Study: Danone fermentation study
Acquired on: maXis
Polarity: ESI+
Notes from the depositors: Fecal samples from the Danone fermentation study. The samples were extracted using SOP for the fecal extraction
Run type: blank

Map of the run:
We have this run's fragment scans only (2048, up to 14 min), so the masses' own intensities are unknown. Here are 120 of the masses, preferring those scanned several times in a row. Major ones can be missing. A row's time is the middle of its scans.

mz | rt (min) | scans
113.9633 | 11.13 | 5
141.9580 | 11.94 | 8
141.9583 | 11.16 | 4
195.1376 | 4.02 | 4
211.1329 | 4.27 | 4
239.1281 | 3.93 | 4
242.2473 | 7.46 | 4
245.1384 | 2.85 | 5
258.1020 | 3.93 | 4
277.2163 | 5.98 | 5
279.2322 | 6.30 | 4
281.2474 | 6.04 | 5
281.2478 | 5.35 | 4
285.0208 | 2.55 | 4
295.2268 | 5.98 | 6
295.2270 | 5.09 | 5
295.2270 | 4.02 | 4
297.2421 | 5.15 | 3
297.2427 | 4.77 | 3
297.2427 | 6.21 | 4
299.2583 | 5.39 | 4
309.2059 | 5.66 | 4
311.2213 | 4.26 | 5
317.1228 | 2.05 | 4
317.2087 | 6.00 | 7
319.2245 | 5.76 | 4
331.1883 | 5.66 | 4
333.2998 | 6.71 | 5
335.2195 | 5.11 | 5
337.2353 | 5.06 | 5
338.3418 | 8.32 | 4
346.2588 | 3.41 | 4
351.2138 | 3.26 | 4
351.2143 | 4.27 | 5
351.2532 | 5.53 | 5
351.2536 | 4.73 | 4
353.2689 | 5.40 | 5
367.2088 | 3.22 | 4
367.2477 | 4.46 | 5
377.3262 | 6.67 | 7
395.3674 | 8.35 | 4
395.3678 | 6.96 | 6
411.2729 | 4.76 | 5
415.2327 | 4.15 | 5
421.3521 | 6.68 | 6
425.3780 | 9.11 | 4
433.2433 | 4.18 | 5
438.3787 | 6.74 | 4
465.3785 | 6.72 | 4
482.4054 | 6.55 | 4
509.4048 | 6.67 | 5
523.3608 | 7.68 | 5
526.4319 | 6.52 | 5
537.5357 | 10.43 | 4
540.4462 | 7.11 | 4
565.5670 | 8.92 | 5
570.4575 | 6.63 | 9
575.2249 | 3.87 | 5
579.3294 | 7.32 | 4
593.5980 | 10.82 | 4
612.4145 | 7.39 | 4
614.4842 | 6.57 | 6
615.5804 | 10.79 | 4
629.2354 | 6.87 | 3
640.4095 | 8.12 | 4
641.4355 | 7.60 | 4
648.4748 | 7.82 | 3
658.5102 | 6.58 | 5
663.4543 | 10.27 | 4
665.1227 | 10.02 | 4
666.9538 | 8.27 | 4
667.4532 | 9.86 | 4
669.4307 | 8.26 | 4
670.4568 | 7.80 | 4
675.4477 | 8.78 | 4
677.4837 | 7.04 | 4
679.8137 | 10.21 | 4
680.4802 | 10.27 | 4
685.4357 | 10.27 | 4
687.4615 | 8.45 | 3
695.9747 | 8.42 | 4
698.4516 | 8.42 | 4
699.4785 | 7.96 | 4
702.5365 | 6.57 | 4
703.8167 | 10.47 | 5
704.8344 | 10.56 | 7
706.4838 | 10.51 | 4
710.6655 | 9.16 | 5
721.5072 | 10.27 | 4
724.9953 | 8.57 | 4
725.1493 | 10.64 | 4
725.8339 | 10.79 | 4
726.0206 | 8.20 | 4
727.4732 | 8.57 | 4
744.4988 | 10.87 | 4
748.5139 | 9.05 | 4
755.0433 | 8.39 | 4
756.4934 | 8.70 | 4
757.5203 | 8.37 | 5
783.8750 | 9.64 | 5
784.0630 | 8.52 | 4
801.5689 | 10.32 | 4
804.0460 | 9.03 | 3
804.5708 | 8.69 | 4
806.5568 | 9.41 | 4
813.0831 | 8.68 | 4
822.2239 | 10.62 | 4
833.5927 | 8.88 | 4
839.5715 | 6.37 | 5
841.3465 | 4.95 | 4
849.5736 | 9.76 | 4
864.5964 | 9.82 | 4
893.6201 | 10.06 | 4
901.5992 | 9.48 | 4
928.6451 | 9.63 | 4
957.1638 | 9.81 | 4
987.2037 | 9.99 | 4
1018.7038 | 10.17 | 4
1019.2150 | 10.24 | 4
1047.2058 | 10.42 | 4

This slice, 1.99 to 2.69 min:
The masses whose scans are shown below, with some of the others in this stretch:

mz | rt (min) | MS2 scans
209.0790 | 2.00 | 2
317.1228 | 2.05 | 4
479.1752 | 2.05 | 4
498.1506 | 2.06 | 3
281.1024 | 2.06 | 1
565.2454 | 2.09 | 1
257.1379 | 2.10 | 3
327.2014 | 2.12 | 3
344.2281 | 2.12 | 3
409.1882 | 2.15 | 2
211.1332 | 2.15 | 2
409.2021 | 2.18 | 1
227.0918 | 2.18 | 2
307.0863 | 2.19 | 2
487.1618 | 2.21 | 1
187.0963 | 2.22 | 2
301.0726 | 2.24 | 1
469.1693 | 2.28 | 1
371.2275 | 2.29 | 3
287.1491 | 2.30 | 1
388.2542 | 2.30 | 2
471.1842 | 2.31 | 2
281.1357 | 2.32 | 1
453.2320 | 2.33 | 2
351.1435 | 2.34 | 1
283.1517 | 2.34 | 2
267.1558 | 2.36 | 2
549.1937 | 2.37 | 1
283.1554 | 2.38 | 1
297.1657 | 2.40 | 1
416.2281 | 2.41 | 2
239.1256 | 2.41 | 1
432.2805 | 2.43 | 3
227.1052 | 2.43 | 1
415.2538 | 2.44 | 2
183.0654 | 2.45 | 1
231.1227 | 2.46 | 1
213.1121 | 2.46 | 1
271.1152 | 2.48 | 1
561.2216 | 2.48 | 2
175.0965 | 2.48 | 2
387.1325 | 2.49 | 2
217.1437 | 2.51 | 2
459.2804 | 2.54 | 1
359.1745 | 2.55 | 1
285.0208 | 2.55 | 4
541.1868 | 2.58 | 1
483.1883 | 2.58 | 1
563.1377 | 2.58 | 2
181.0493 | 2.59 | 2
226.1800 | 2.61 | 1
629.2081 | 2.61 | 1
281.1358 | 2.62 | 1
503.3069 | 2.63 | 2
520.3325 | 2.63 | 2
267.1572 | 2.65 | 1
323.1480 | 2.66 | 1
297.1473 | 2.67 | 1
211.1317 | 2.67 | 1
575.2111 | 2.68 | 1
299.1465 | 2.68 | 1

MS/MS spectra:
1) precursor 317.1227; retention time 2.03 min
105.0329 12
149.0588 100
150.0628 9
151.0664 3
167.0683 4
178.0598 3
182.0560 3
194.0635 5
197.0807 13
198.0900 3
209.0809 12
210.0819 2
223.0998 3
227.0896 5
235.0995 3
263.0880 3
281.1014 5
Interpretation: Tentative composition C14H21O8+. May be an in-source fragment.
Peak assignments: m/z 105.0329 C7H5O+ | m/z 149.0588 C9H9O2+ (loss of C5H12O6) | m/z 197.0807 C10H13O4+ (loss of C4H8O4) | m/z 209.0809 C11H13O4+ (loss of C3H8O4) | m/z 227.0896 C11H15O5+ (loss of C3H6O3) | m/z 281.1014 C14H17O6+ (loss of 2 H2O)

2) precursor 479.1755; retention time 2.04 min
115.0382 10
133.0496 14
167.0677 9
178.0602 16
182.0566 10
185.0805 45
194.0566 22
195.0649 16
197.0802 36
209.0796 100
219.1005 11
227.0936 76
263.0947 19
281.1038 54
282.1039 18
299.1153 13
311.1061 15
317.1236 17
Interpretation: [M+H]+ of C20H30O13; probably Kelampayoside A, COc1cc(OC2OC(COC3OCC(O)(CO)C3O)C(O)C(O)C2O)cc(OC)c1OC or a near isomer. Class: Organooxygen compounds.
Structure candidates for C20H30O13 [M+H]+, most likely first: 0.24 Kelampayoside A, COc1cc(OC2OC(COC3OCC(O)(CO)C3O)C(O)C(O)C2O)cc(OC)c1OC | 0.03 COc1cc(OC2OC(COC3OCC(O)C(O)C3O)C(O)C(O)C2O)cc(OC)c1OC | 0.73 not listed
Peak assignments: m/z 115.0382 C5H7O3+ | m/z 133.0496 C5H9O4+ | m/z 182.0566 C9H10O4+• | m/z 185.0805 C9H13O4+ | m/z 194.0566 C10H10O4+• | m/z 195.0649 C10H11O4+ | m/z 197.0802 C10H13O4+ | m/z 209.0796 C11H13O4+ | m/z 219.1005 C13H15O3+ | m/z 317.1236 C14H21O8+ (loss of C6H10O5)

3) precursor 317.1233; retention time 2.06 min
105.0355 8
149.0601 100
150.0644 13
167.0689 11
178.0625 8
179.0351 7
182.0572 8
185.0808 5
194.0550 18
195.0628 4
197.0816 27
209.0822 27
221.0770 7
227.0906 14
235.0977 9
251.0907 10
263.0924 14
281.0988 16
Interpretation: C14H21O8+; most likely C14H20O8 as [M+H]+. No structure assigned. A better scan would help confirm this.
Peak assignments: m/z 149.0601 C9H9O2+ (loss of C5H12O6) | m/z 185.0808 C9H13O4+ (loss of C5H8O4) | m/z 227.0906 C11H15O5+ (loss of C3H6O3) | m/z 251.0907 C13H15O5+ | m/z 263.0924 C14H15O5+ (loss of 3 H2O)

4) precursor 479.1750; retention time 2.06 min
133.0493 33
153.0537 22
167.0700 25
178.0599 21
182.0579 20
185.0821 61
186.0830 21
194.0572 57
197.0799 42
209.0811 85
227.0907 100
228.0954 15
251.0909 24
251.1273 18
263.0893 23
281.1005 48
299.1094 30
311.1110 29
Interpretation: [M+H]+ of C20H30O13; probably Kelampayoside A, COc1cc(OC2OC(COC3OCC(O)(CO)C3O)C(O)C(O)C2O)cc(OC)c1OC or a near isomer. Class: Organooxygen compounds.
Structure candidates for C20H30O13 [M+H]+, most likely first: 0.24 Kelampayoside A, COc1cc(OC2OC(COC3OCC(O)(CO)C3O)C(O)C(O)C2O)cc(OC)c1OC | 0.03 COc1cc(OC2OC(COC3OCC(O)C(O)C3O)C(O)C(O)C2O)cc(OC)c1OC | 0.73 not listed
Peak assignments: m/z 133.0493 C5H9O4+ | m/z 153.0537 C8H9O3+ | m/z 167.0700 C9H11O3+ | m/z 182.0579 C9H10O4+• | m/z 194.0572 C10H10O4+• | m/z 197.0799 C10H13O4+ | m/z 209.0811 C11H13O4+ | m/z 227.0907 C11H15O5+ | m/z 251.0909 C13H15O5+ | m/z 251.1273 C14H19O4+ | m/z 281.1005 C14H17O6+ (loss of C6H14O7) | m/z 311.1110 C15H19O7+ (loss of C5H12O6)

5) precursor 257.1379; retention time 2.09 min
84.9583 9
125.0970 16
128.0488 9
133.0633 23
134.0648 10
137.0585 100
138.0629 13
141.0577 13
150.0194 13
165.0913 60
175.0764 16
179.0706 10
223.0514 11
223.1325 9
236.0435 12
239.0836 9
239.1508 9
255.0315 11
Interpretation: Composition C13H21O5+; not identified further. A better scan would help confirm this.
Structure candidates for C13H20O5 [M+H]+, most likely first: 0.16 2-[4-(3-Hydroxypropyl)-2-methoxyphenoxy]-1,3-propanediol, COc1cc(CCCO)ccc1OC(CO)CO | 0.05 1-[4-(3-hydroxypropyl)-2-methoxyphenoxy]propane-1,3-diol, COc1cc(CCCO)ccc1OC(O)CCO | 0.03 6-(3-hydroxy-4-methoxyphenyl)hexane-1,2,4-triol, COc1ccc(CCC(O)CC(O)CO)cc1O | 0.76 not listed
Peak assignments: m/z 137.0585 C8H9O2+ (loss of C5H12O3) | m/z 165.0913 C10H13O2+ (loss of C3H8O3) | m/z 179.0706 C10H11O3+

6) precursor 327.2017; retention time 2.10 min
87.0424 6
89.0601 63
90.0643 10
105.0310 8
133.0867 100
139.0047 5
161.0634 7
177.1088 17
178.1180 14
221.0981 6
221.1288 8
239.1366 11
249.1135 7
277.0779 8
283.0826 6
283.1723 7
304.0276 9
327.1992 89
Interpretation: Tentative composition C14H31O8+.

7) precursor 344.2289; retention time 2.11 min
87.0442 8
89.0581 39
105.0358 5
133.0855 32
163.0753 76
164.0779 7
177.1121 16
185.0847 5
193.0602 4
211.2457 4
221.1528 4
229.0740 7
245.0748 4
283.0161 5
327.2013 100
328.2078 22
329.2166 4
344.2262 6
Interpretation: Tentatively heptaethylene glycol, OCCOCCOCCOCCOCCOCCOCCO (C14H30O8, [M+NH4]+). A better scan would help confirm this.
Structure candidates for C14H30O8 [M+NH4]+, most likely first: 0.52 heptaethylene glycol, OCCOCCOCCOCCOCCOCCOCCO | 0.48 not listed
Peak assignments: m/z 87.0442 C4H7O2+ | m/z 133.0855 C6H13O3+ | m/z 163.0753 C10H11O2+ | m/z 177.1121 C8H17O4+ | m/z 327.2013 C14H31O8+ (loss of NH3) | m/z 344.2262 precursor

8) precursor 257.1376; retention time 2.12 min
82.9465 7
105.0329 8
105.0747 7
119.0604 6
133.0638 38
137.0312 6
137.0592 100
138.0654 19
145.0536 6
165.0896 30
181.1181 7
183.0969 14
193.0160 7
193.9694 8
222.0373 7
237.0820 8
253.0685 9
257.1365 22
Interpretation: Tentative composition C13H21O5+.
Peak assignments: m/z 105.0329 C7H5O+ | m/z 133.0638 C9H9O+ | m/z 137.0592 C8H9O2+ (loss of C5H12O3) | m/z 257.1365 precursor

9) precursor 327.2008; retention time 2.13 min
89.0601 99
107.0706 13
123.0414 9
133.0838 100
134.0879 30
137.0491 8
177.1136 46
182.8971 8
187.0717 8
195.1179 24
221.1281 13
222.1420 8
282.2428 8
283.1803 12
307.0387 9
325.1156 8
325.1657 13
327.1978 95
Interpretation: Comes out with scan 7, and together they fit one molecule, C14H30O8, as [M+NH4]+ there and [M+H]+ here. From this scan alone: By mass alone: 107.0706 C4H11O3+, 89.0601 C4H9O2+. No formula scored well. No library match.

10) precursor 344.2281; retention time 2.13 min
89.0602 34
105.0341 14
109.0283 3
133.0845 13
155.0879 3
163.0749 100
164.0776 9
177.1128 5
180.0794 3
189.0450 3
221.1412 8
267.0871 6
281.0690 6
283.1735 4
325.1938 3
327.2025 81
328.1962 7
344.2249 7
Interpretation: [M+NH4]+ of C14H30O8, probably heptaethylene glycol, OCCOCCOCCOCCOCCOCCOCCO. Class: Organooxygen compounds.
Structure candidates for C14H30O8 [M+NH4]+, most likely first: 0.89 heptaethylene glycol, OCCOCCOCCOCCOCCOCCOCCO | 0.11 not listed
Peak assignments: m/z 89.0602 C4H9O2+ from *CCOCCO | m/z 105.0341 C7H5O+ | m/z 163.0749 C10H11O2+ | m/z 177.1128 C8H17O4+ from *CCOCCOCCOCCO | m/z 283.1735 C12H27O7+ from *OCCOCCOCCOCCOCCOCCO | m/z 327.2025 C14H31O8+ (loss of NH3) | m/z 328.1962 C13H30NO8+ (loss of CH4) | m/z 344.2249 precursor

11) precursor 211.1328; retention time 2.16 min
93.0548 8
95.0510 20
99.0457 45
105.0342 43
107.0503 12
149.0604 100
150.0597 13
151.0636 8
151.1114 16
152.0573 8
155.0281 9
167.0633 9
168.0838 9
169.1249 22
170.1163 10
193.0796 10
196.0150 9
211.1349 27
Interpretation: Composition C12H19O3+; not identified further. A better scan would help confirm this.

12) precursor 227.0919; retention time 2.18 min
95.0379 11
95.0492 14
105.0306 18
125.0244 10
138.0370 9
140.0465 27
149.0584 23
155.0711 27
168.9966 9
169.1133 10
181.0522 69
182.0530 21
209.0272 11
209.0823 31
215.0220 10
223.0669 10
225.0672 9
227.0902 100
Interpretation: Tentative composition C11H15O5+.

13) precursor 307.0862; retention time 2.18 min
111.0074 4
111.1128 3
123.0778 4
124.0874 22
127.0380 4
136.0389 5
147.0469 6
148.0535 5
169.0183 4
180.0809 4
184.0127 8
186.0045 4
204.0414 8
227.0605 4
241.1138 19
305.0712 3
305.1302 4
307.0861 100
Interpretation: C13H15N4O3S+; most likely C13H14N4O3S as [M+H]+. No structure assigned.
Structure candidates for C13H14N4O3S [M+H]+, most likely first: 0.26 formylsulfamethin, Cc1cc(NS(=O)(=O)c2ccc(NC=O)cc2)nc(C)n1 | 0.05 C=Nc1ccc(S(=O)(=O)Nc2nc(C)cc(C)n2)cc1O (in silico) | 0.69 not listed
Peak assignments: m/z 111.0074 C5H3O3+ (loss of C8H12N4S) | m/z 124.0874 C6H10N3+ (loss of C7H5NO3S) | m/z 127.0380 C6H7O3+ (loss of C7H8N4S) | m/z 136.0389 C7H6NO2+ (loss of C6H9N3OS) | m/z 147.0469 C6H11O2S+ (loss of C7H4N4O) | m/z 148.0535 C4H10N3OS+ (loss of C9H5NO2) | m/z 169.0183 C5H5N4OS+ (loss of C8H10O2) | m/z 307.0861 precursor

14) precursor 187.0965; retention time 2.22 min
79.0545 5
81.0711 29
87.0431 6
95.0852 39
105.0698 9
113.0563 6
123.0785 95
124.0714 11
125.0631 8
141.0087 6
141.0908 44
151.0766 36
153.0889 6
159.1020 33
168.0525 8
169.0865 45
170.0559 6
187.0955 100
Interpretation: C9H15O4+; most likely C9H14O4 as [M+H]+. No structure assigned.

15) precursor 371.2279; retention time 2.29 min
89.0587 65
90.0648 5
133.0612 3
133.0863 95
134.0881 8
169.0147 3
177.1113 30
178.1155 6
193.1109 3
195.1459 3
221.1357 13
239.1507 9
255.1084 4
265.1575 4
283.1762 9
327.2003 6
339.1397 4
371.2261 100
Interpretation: Composition C16H35O9+; not identified further. A better scan would help confirm this.
Peak assignments: m/z 89.0587 C4H9O2+ | m/z 133.0863 C6H13O3+ | m/z 177.1113 C8H17O4+ (loss of C8H18O5) | m/z 255.1084 C9H19O8+ (loss of C7H16O) | m/z 327.2003 C14H31O8+ (loss of C2H4O) | m/z 371.2261 precursor

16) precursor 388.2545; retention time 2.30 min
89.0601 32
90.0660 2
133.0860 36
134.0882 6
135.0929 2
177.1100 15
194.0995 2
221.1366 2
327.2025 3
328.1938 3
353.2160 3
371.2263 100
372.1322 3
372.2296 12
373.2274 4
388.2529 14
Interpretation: [M+NH4]+ of C16H34O9, probably Octaethylene glycol, OCCOCCOCCOCCOCCOCCOCCOCCO. A better scan would help confirm this.
Structure candidates for C16H34O9 [M+NH4]+, most likely first: 0.78 Octaethylene glycol, OCCOCCOCCOCCOCCOCCOCCOCCO | 0.22 not listed
Peak assignments: m/z 89.0601 C4H9O2+ from *CCOCCO | m/z 133.0860 C6H13O3+ from *CCOCCOCCO | m/z 371.2263 C16H35O9+ (loss of NH3) | m/z 388.2529 precursor

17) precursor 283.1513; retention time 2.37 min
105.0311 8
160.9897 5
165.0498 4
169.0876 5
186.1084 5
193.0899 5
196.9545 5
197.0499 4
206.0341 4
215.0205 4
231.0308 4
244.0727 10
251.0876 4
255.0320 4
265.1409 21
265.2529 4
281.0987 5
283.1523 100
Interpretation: Neutral losses: H2O to 265.1409. No formula scored well. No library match.

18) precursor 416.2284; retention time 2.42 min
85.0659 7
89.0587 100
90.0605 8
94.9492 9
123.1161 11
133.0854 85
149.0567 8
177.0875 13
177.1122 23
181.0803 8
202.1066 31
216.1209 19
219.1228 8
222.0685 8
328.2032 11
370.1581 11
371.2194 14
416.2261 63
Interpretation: C20H34NO8+; most likely C20H33NO8 as [M+H]+. No structure assigned. A better scan would help confirm this.
Peak assignments: m/z 89.0587 C4H9O2+ | m/z 123.1161 C9H15+ | m/z 133.0854 C6H13O3+ | m/z 177.1122 C8H17O4+ | m/z 202.1066 C9H16NO4+ | m/z 219.1228 C10H19O5+ (loss of C10H15NO3) | m/z 416.2261 precursor

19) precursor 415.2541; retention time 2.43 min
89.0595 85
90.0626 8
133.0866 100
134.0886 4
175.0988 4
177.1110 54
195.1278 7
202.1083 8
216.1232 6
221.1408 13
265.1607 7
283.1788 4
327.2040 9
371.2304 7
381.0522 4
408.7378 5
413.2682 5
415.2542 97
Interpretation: [M+H]+ of C18H38O10, probably Nonaethylene glycol, OCCOCCOCCOCCOCCOCCOCCOCCOCCO. Class: Organooxygen compounds. A better scan would help confirm this.
Structure candidates for C18H38O10 [M+H]+, most likely first: 0.90 Nonaethylene glycol, OCCOCCOCCOCCOCCOCCOCCOCCOCCO | 0.10 not listed
Peak assignments: m/z 89.0595 C4H9O2+ from *CCOCCO | m/z 133.0866 C6H13O3+ from *CCOCCOCCO | m/z 177.1110 C8H17O4+ from *CCOCCOCCOCCO | m/z 415.2542 precursor

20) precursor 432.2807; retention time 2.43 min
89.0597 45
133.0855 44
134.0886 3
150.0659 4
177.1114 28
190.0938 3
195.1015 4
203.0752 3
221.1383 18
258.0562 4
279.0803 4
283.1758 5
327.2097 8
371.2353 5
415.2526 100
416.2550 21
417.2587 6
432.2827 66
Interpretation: Elutes with scan 19, and together they fit one molecule, C18H38O10, as [M+H]+ there and [M+NH4]+ here. From this scan alone: Neutral losses: NH3 to 415.2526. By mass alone: 89.0597 C4H9O2+. No formula scored well. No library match.

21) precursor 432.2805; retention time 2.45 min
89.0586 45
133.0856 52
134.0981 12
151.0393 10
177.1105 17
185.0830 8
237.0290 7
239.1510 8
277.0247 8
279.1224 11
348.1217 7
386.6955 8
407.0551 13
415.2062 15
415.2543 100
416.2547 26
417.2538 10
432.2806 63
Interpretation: Elutes with scan 19, and the two masses fit one molecule, C18H38O10, as [M+H]+ there and [M+NH4]+ here. Tentatively Nonaethylene glycol, OCCOCCOCCOCCOCCOCCOCCOCCOCCO (C18H38O10, [M+NH4]+). This ion alone may not settle the call.
Peak assignments: m/z 89.0586 C4H9O2+ | m/z 133.0856 C6H13O3+ | m/z 151.0393 C8H7O3+ | m/z 415.2543 C18H39O10+ (loss of NH3) | m/z 432.2806 precursor

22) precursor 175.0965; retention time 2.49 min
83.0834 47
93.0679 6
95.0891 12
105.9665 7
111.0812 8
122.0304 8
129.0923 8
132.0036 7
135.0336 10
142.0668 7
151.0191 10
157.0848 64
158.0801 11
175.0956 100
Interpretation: C8H15O4+; most likely C8H14O4 as [M+H]+. No structure assigned.

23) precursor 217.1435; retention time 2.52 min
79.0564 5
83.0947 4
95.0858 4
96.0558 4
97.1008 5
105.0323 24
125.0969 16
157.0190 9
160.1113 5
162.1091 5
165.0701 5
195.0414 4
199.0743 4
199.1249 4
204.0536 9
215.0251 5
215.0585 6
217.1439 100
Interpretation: Composition C11H21O4+; not identified further. A better scan would help confirm this.

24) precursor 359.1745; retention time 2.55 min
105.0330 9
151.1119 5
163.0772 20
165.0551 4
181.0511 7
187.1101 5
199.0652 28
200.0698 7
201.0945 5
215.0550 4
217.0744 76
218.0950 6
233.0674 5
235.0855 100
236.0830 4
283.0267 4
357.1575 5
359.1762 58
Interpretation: Candidate ion formulas, none certain: C15H27N4O4S+, score 0.09. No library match.

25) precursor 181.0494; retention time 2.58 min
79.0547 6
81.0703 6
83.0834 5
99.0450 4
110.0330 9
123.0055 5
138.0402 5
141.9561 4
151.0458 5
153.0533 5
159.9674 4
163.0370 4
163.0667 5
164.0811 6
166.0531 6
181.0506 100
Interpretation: Tentative composition C9H9O4+. A better scan would help confirm this.

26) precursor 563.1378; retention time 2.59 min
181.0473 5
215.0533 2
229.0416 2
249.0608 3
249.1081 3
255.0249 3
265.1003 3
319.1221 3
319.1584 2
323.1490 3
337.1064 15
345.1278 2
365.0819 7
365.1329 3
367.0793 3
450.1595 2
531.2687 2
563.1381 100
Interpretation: Tentative composition C24H28NaO14+.
Peak assignments: m/z 181.0473 C7H10NaO4+ | m/z 249.0608 C9H13O8+ | m/z 249.1081 C12H18NaO4+ | m/z 255.0249 C12H8NaO5+ | m/z 265.1003 C21H13+ | m/z 323.1490 C17H23O6+ | m/z 337.1064 C20H17O5+ | m/z 365.0819 C15H18NaO9+ (loss of C9H10O5) | m/z 367.0793 C18H16NaO7+ (loss of C6H12O7) | m/z 563.1381 precursor

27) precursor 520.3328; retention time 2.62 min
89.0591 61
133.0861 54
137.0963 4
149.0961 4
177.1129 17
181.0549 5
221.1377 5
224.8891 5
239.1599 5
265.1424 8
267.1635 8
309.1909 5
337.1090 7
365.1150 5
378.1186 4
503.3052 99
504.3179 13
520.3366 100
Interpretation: Neutral losses: NH3 to 503.3052. By mass alone: 133.0861 C6H13O3+, 89.0591 C4H9O2+. No formula scored well. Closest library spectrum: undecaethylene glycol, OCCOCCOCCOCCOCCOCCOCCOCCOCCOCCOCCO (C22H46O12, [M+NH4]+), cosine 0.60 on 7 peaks; too weak to name it.

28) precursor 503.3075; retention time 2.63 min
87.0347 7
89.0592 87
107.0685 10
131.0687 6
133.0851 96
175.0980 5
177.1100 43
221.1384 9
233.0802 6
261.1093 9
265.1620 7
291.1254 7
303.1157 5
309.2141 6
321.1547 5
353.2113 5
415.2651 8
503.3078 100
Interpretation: [M+H]+ of C22H46O12, probably undecaethylene glycol, OCCOCCOCCOCCOCCOCCOCCOCCOCCOCCOCCO. Class: Organooxygen compounds. A better scan would help confirm this.
Structure candidates for C22H46O12 [M+H]+, most likely first: 0.78 undecaethylene glycol, OCCOCCOCCOCCOCCOCCOCCOCCOCCOCCOCCO | 0.22 not listed
Peak assignments: m/z 89.0592 C4H9O2+ from *CCOCCO | m/z 133.0851 C6H13O3+ from *CCOCCOCCO | m/z 221.1384 C10H21O5+ from *CCOCCOCCOCCOCCO | m/z 233.0802 C13H13O4+ | m/z 503.3078 precursor

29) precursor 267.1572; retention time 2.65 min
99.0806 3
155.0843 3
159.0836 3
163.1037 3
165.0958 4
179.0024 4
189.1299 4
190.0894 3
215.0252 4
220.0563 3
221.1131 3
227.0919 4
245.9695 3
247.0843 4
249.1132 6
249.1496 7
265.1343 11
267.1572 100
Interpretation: Tentative composition C15H23O4+. A better scan would help confirm this.

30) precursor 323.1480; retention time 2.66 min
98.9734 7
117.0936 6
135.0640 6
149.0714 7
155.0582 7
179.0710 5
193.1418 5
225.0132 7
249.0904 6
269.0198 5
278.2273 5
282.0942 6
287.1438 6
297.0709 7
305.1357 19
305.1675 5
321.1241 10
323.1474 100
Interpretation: Tentative composition C17H23O6+. The call may need more than this one scan.

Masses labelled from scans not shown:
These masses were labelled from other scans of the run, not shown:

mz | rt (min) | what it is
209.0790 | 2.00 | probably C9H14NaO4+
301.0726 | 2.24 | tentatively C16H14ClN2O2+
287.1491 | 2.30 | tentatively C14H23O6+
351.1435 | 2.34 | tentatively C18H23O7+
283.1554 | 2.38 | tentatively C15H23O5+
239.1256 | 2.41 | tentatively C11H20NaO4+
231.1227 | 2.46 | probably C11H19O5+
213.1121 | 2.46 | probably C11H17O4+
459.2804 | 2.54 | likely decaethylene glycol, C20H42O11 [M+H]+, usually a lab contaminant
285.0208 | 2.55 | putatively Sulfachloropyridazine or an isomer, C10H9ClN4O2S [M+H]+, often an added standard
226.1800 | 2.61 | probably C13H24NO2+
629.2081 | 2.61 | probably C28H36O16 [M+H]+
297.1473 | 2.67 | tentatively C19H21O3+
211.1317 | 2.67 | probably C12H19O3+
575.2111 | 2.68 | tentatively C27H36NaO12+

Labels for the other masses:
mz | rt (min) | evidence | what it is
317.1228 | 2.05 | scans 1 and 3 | probably C14H20O8 [M+H]+
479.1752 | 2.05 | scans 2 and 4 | likely Kelampayoside A or an isomer, C20H30O13 [M+H]+
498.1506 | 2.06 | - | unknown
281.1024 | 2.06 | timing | probably [M+H-2H2O]+ of the molecule that gives 317.1228 (C14H20O8)
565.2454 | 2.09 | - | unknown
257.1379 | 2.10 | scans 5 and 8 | probably C13H21O5+
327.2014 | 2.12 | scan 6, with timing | probably [M+H]+ of the molecule that gives 344.2281 (likely heptaethylene glycol), usually a lab contaminant
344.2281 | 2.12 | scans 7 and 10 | likely heptaethylene glycol, C14H30O8 [M+NH4]+, usually a lab contaminant
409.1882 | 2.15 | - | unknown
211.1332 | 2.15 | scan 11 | probably C12H19O3+
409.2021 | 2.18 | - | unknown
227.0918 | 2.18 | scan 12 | tentatively C11H15O5+
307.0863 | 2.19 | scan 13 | probably C13H14N4O3S [M+H]+
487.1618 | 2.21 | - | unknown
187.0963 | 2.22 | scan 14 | probably C9H14O4 [M+H]+
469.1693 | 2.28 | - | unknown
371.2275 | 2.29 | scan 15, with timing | probably [M+H]+ of the molecule that gives 388.2542 (likely Octaethylene glycol), usually a lab contaminant
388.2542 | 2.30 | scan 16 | likely Octaethylene glycol, C16H34O9 [M+NH4]+, usually a lab contaminant
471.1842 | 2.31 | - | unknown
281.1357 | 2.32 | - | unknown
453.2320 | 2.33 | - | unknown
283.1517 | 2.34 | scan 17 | unknown
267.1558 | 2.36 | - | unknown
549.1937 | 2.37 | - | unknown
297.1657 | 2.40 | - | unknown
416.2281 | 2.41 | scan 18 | probably C20H33NO8 [M+H]+
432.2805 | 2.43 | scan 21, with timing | probably [M+NH4]+ of the molecule that gives 415.2538 (likely Nonaethylene glycol), usually a lab contaminant
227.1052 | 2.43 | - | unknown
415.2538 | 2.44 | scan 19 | likely Nonaethylene glycol, C18H38O10 [M+H]+, usually a lab contaminant
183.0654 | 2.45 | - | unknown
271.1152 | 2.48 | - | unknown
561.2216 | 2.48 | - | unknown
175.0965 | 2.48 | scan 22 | probably C8H14O4 [M+H]+
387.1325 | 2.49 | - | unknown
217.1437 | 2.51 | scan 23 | probably C11H21O4+
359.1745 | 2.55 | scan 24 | unknown
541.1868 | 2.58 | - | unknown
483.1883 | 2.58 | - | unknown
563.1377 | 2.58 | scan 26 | tentatively C24H28NaO14+
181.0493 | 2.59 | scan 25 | tentatively C9H9O4+
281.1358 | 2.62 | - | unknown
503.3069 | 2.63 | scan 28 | likely undecaethylene glycol, C22H46O12 [M+H]+, usually a lab contaminant
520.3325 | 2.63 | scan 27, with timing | probably [M+NH4]+ of the molecule that gives 503.3069 (likely undecaethylene glycol), usually a lab contaminant
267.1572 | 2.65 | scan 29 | tentatively C15H23O4+
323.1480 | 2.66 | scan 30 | tentatively C17H23O6+
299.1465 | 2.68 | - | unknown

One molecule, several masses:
- At 2.05 min, 2 masses probably come from one molecule, C14H20O8: 317.1228 [M+H]+ and 281.1024 [M+H-2H2O]+.
- At 2.12 min, 2 masses probably come from one molecule, likely heptaethylene glycol (C14H30O8), usually a lab contaminant: 344.2281 [M+NH4]+ and 327.2014 [M+H]+.
- At 2.30 min, 2 masses probably come from one molecule, likely Octaethylene glycol (C16H34O9), usually a lab contaminant: 388.2542 [M+NH4]+ and 371.2275 [M+H]+.
- At 2.44 min, 2 masses probably come from one molecule, likely Nonaethylene glycol (C18H38O10), usually a lab contaminant: 415.2538 [M+H]+ and 432.2805 [M+NH4]+.
- At 2.63 min, 2 masses probably come from one molecule, likely undecaethylene glycol (C22H46O12), usually a lab contaminant: 503.3069 [M+H]+ and 520.3325 [M+NH4]+.